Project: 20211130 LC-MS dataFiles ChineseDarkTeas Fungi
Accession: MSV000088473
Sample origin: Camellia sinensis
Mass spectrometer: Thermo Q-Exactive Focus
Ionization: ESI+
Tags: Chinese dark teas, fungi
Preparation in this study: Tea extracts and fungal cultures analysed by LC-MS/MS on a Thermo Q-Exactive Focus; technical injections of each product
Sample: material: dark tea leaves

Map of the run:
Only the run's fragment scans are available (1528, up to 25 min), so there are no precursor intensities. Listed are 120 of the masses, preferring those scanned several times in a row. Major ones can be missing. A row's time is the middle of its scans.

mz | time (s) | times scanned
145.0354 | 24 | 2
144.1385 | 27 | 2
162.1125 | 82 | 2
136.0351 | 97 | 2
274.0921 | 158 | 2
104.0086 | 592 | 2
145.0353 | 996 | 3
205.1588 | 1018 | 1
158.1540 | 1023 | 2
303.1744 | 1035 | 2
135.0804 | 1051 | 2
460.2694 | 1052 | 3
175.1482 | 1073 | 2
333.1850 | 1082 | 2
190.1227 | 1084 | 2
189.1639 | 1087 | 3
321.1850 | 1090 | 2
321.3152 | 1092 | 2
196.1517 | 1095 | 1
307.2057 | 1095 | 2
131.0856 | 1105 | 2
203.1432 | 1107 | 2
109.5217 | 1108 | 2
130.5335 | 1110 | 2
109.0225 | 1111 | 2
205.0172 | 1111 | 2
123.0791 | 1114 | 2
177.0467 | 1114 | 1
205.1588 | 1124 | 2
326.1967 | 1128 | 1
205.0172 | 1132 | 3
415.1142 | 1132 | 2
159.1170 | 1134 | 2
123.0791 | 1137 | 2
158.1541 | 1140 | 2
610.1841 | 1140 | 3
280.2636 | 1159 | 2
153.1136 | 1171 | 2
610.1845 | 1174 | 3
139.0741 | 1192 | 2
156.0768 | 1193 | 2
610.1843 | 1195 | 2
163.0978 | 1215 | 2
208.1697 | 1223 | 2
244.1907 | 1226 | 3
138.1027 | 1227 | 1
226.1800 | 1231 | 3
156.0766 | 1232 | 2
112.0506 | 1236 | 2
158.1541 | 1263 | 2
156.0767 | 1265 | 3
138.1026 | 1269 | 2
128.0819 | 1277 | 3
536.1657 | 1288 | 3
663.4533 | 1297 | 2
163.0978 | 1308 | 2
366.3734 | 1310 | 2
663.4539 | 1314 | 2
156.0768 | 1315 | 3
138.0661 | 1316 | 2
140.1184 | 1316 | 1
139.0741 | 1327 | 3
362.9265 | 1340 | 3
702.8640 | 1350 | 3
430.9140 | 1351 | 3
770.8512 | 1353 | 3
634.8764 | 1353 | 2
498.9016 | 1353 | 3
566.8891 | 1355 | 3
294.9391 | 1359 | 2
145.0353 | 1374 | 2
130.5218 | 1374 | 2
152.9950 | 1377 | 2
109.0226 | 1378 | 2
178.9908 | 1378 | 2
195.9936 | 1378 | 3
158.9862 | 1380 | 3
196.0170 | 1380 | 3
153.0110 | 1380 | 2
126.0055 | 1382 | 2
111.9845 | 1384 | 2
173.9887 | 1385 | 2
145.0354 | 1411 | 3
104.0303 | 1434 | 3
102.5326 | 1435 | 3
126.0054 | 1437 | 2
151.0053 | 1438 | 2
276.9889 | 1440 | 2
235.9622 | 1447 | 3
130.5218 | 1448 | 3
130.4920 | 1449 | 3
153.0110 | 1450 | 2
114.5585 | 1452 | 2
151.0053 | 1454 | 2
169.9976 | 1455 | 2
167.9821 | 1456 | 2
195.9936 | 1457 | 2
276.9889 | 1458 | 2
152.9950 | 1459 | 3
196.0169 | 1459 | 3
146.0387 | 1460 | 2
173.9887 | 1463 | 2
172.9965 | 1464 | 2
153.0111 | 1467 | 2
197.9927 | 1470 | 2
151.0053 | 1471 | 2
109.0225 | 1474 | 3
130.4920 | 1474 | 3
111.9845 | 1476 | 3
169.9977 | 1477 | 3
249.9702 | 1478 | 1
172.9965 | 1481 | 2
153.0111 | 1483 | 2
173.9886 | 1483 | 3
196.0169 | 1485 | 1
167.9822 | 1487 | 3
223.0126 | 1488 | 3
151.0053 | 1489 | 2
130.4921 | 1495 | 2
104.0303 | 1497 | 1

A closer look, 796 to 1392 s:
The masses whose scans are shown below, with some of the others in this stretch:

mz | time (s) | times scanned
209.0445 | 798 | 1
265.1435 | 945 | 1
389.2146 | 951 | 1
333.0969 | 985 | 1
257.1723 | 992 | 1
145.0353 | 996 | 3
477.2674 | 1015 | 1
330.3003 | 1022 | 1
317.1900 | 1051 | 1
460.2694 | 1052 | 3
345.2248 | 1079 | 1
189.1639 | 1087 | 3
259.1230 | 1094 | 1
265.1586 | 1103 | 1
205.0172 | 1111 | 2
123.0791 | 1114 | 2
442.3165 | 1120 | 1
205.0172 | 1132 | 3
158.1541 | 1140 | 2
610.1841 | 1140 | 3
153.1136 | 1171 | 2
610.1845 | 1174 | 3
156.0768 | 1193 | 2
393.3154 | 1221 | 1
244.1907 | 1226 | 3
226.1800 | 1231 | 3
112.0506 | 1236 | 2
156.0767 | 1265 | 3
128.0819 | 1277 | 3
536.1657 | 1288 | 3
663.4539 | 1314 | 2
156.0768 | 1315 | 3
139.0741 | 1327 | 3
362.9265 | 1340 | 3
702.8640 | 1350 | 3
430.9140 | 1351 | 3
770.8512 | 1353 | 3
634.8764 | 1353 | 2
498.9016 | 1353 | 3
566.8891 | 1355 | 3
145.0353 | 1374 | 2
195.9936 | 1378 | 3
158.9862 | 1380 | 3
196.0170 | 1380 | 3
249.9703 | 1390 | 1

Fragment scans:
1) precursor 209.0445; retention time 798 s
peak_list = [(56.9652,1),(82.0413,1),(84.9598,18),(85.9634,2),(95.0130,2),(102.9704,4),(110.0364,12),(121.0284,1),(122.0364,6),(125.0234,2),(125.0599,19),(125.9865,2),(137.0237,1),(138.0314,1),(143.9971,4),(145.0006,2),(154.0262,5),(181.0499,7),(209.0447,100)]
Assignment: Ion formula probably C10H9O5+.
Annotated peaks:
- 95.0130 = C5H3O2+
- 110.0364 = C6H6O2+•
- 121.0284 = C7H5O2+
- 122.0364 = C7H6O2+•
- 125.0234 = C6H5O3+
- 125.0599 = C7H9O2+
- 137.0237 = C7H5O3+
- 154.0262 = C7H6O4+•
- 181.0499 = C9H9O4+
- 209.0447 = C10H9O5+ precursor

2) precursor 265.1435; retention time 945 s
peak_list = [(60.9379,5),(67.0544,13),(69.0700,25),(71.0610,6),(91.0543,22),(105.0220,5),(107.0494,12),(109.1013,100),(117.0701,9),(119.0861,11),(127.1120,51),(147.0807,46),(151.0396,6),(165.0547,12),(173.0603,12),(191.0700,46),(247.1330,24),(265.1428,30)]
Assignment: C15H21O4+; most likely C15H20O4 as [M+H]+. No structure assigned. Class: Benzene and substituted derivatives.
Annotated peaks:
- 67.0544 = C5H7+
- 69.0700 = C5H9+
- 91.0543 = C7H7+
- 107.0494 = C7H7O+
- 109.1013 = C8H13+
- 117.0701 = C9H9+
- 119.0861 = C9H11+
- 127.1120 = C8H15O+
- 147.0807 = C10H11O+
- 151.0396 = C8H7O3+
- 165.0547 = C9H9O3+
- 191.0700 = C11H11O3+
- 247.1330 = C15H19O3+
- 265.1428 = C15H21O4+ precursor
Ranked candidates for C15H20O4 [M+H]+:
- 25% 7,10-epoxysydonic acid, CC(C)C1CCC(C)(c2ccc(C(=O)O)cc2O)O1
- 16% Sydowic acid, (+)-, CC1(C)CCCC(C)(c2ccc(C(=O)O)cc2O)O1
- 14% 7,12-epoxysydonic acid, CC1CCCC(C)(c2ccc(C(=O)O)cc2O)OC1
- 14% 3-hydroxy-4-(3,6,6-trimethyloxan-3-yl)benzoic acid, CC1(C)CCC(C)(c2ccc(C(=O)O)cc2O)CO1
- 7% 4-(2,2,5,5-tetramethyloxolan-3-yl)oxybenzoic acid, CC1(C)CC(Oc2ccc(C(=O)O)cc2)C(C)(C)O1
- 24% something else

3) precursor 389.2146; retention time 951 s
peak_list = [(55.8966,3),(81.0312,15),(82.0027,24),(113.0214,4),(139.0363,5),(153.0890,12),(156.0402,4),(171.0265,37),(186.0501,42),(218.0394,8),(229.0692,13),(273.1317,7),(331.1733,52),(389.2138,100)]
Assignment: Ranked ion formulas (unconfirmed): C17H34NaO8+, score 0.52; C23H33O3S+, score 0.26. If right, neutral C17H34O8, [M+Na]+. Assuming C17H34NaO8+: assigned ions: 331.1733 C14H28NaO7+, 273.1317 C11H22NaO6+, 229.0692 C8H14NaO6+, 171.0265 C5H8NaO5+, 153.0890 C7H14NaO2+, 139.0363 C5H8NaO3+, 113.0214 C3H6NaO3+, 81.0312 C3H6NaO+.

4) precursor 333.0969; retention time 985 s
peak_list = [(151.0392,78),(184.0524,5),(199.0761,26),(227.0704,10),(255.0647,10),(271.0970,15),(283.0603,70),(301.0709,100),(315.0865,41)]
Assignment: C17H17O7+; most likely C17H16O7 as [M+H]+. No structure assigned.
Annotated peaks:
- 151.0392 = C8H7O3+
- 199.0761 = C13H11O2+
- 227.0704 = C14H11O3+
- 255.0647 = C15H11O4+
- 271.0970 = C16H15O4+
- 283.0603 = C16H11O5+
- 301.0709 = C16H13O6+
- 315.0865 = C17H15O6+

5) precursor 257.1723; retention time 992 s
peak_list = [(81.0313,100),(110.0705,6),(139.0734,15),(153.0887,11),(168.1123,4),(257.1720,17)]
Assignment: Ion formula probably C12H26NaO4+.
Annotated peaks:
- 81.0313 = C3H6NaO+
- 139.0734 = C6H12NaO2+
- 153.0887 = C7H14NaO2+
- 257.1720 = C12H26NaO4+ precursor
Ranked candidates for C12H26O4 [M+Na]+:
- 44% 1,1,3,3-tetraethoxy-2-methylpropane, CCOC(OCC)C(C)C(OCC)OCC
- 56% something else

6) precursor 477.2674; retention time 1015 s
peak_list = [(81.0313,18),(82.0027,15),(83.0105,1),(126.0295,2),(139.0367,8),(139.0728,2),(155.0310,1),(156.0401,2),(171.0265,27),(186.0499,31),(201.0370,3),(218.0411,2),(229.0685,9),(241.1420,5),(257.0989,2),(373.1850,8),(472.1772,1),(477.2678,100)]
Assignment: Ranked ion formulas (unconfirmed): C21H42NaO10+, score 0.56. If right, neutral C21H42O10, [M+Na]+. Assuming C21H42NaO10+: assigned ions: 373.1850 C16H30NaO8+, 241.1420 C11H22NaO4+, 229.0685 C8H14NaO6+, 201.0370 C6H10NaO6+, 171.0265 C5H8NaO5+, 155.0310 C5H8NaO4+, 139.0728 C6H12NaO2+, 139.0367 C5H8NaO3+, 83.0105 C2H4NaO2+, 81.0313 C3H6NaO+.

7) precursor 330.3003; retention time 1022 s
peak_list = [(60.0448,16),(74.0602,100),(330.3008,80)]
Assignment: The ion is C19H40NO3+.
Annotated peaks:
- 60.0448 = C2H6NO+
- 74.0602 = C3H8NO+
- 330.3008 = C19H40NO3+ precursor

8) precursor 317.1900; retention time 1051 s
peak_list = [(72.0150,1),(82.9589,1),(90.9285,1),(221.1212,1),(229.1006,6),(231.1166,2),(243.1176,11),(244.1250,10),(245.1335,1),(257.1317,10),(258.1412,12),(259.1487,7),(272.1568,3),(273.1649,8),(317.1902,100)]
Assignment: The ion is C23H25O+.
Annotated peaks:
- 231.1166 = C18H15+
- 243.1176 = C19H15+
- 244.1250 = C19H16+•
- 245.1335 = C19H17+
- 258.1412 = C20H18+•
- 259.1487 = C20H19+
- 272.1568 = C21H20+•
- 273.1649 = C21H21+
- 317.1902 = C23H25O+ precursor

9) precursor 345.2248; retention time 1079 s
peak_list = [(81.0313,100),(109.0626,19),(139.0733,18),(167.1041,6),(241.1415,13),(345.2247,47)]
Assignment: Ranked ion formulas (unconfirmed): C16H34NaO6+, score 0.42.

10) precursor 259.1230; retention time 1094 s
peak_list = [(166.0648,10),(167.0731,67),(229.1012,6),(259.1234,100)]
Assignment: C18H15N2+; most likely C18H14N2 as [M+H]+. No structure assigned. Class: Indoles and derivatives.
Annotated peaks:
- 166.0648 = C12H8N+
- 167.0731 = C12H9N+•
- 259.1234 = C18H15N2+ precursor
Ranked candidates for C18H14N2 [M+H]+:
- 39% N-phenylcarbazol-9-amine, c1ccc(Nn2c3ccccc3c3ccccc32)cc1
- 61% something else

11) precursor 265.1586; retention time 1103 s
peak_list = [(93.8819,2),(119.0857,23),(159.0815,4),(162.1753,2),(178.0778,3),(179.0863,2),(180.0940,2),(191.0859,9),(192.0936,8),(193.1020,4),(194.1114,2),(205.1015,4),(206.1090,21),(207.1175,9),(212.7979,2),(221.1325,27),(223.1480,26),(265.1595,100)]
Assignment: The ion is C19H21O+.
Annotated peaks:
- 119.0857 = C9H11+
- 159.0815 = C11H11O+
- 178.0778 = C14H10+•
- 179.0863 = C14H11+
- 191.0859 = C15H11+
- 192.0936 = C15H12+•
- 193.1020 = C15H13+
- 205.1015 = C16H13+
- 206.1090 = C16H14+•
- 207.1175 = C16H15+
- 221.1325 = C17H17+
- 223.1480 = C17H19+
- 265.1595 = C19H21O+ precursor

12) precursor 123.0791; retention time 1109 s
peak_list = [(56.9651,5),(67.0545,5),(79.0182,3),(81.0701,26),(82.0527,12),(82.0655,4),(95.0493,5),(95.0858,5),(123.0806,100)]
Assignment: The ion is C8H11O+.
Annotated peaks:
- 67.0545 = C5H7+
- 79.0182 = C5H3O+
- 81.0701 = C6H9+
- 95.0493 = C6H7O+
- 95.0858 = C7H11+
- 123.0806 = C8H11O+ precursor

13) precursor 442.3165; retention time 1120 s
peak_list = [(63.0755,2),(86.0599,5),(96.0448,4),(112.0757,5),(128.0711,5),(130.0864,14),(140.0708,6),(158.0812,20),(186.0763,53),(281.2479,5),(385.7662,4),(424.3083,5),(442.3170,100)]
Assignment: C24H44NO6+; most likely C24H43NO6 as [M+H]+. No structure assigned. Class: Carboxylic acids and derivatives.
Annotated peaks:
- 86.0599 = C4H8NO+
- 96.0448 = C5H6NO+
- 112.0757 = C6H10NO+
- 128.0711 = C6H10NO2+
- 130.0864 = C6H12NO2+
- 140.0708 = C7H10NO2+
- 158.0812 = C7H12NO3+
- 186.0763 = C8H12NO4+
- 281.2479 = C18H33O2+
- 442.3170 = C24H44NO6+ precursor

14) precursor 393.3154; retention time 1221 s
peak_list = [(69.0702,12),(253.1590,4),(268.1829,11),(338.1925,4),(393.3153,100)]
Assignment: Tentatively Ergosta-4,6,8(14),22-tetraen-3-one, CC(C)C(C)C=CC(C)C1CCC2=C3C=CC4=CC(=O)CCC4(C)C3CCC21C (C28H40O, [M+H]+).
Annotated peaks:
- 69.0702 = C5H9+
- 253.1590 = C18H21O+
- 268.1829 = C19H24O+•
- 393.3153 = C28H41O+ precursor
Ranked candidates for C28H40O [M+H]+:
- 51% Ergosta-4,6,8(14),22-tetraen-3-one, CC(C)C(C)C=CC(C)C1CCC2=C3C=CC4=CC(=O)CCC4(C)C3CCC21C
- 49% something else

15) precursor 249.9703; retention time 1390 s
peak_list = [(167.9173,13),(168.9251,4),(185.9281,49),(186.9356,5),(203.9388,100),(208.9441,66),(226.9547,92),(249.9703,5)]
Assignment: Reads as inorganic or metal-containing ion.

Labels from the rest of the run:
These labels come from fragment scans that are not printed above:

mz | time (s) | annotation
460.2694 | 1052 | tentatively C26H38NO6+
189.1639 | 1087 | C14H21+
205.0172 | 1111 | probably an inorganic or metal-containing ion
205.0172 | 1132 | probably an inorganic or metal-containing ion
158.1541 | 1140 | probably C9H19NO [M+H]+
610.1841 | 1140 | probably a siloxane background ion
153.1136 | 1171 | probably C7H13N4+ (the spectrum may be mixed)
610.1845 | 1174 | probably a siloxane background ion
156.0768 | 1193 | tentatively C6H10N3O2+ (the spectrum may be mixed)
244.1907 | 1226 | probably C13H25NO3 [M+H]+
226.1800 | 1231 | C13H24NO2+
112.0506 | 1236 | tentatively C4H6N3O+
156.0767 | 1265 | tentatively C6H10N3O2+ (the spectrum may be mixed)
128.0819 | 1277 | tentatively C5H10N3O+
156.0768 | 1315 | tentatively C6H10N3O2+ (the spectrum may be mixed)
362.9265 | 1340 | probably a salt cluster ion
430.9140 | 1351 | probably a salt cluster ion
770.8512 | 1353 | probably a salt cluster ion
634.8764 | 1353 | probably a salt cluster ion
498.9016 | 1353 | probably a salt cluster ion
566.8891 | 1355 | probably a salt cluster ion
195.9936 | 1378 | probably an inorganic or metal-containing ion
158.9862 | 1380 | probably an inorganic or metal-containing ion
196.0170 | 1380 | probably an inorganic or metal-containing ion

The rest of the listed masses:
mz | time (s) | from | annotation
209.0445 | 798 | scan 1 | tentatively C10H9O5+
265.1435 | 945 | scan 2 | probably C15H20O4 [M+H]+
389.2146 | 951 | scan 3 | unassigned
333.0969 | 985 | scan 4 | probably C17H16O7 [M+H]+
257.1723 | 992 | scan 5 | tentatively C12H26NaO4+
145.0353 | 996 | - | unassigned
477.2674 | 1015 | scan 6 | unassigned
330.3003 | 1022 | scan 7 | C19H40NO3+
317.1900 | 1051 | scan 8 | C23H25O+
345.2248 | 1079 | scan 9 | unassigned
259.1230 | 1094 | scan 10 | probably C18H14N2 [M+H]+
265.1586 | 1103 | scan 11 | C19H21O+
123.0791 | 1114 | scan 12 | C8H11O+
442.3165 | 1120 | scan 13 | probably C24H43NO6 [M+H]+
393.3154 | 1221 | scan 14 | tentatively Ergosta-4,6,8(14),22-tetraen-3-one, C28H40O [M+H]+
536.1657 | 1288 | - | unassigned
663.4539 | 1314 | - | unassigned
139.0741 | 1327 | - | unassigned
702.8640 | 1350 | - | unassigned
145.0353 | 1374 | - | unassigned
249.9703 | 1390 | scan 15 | probably an inorganic or metal-containing ion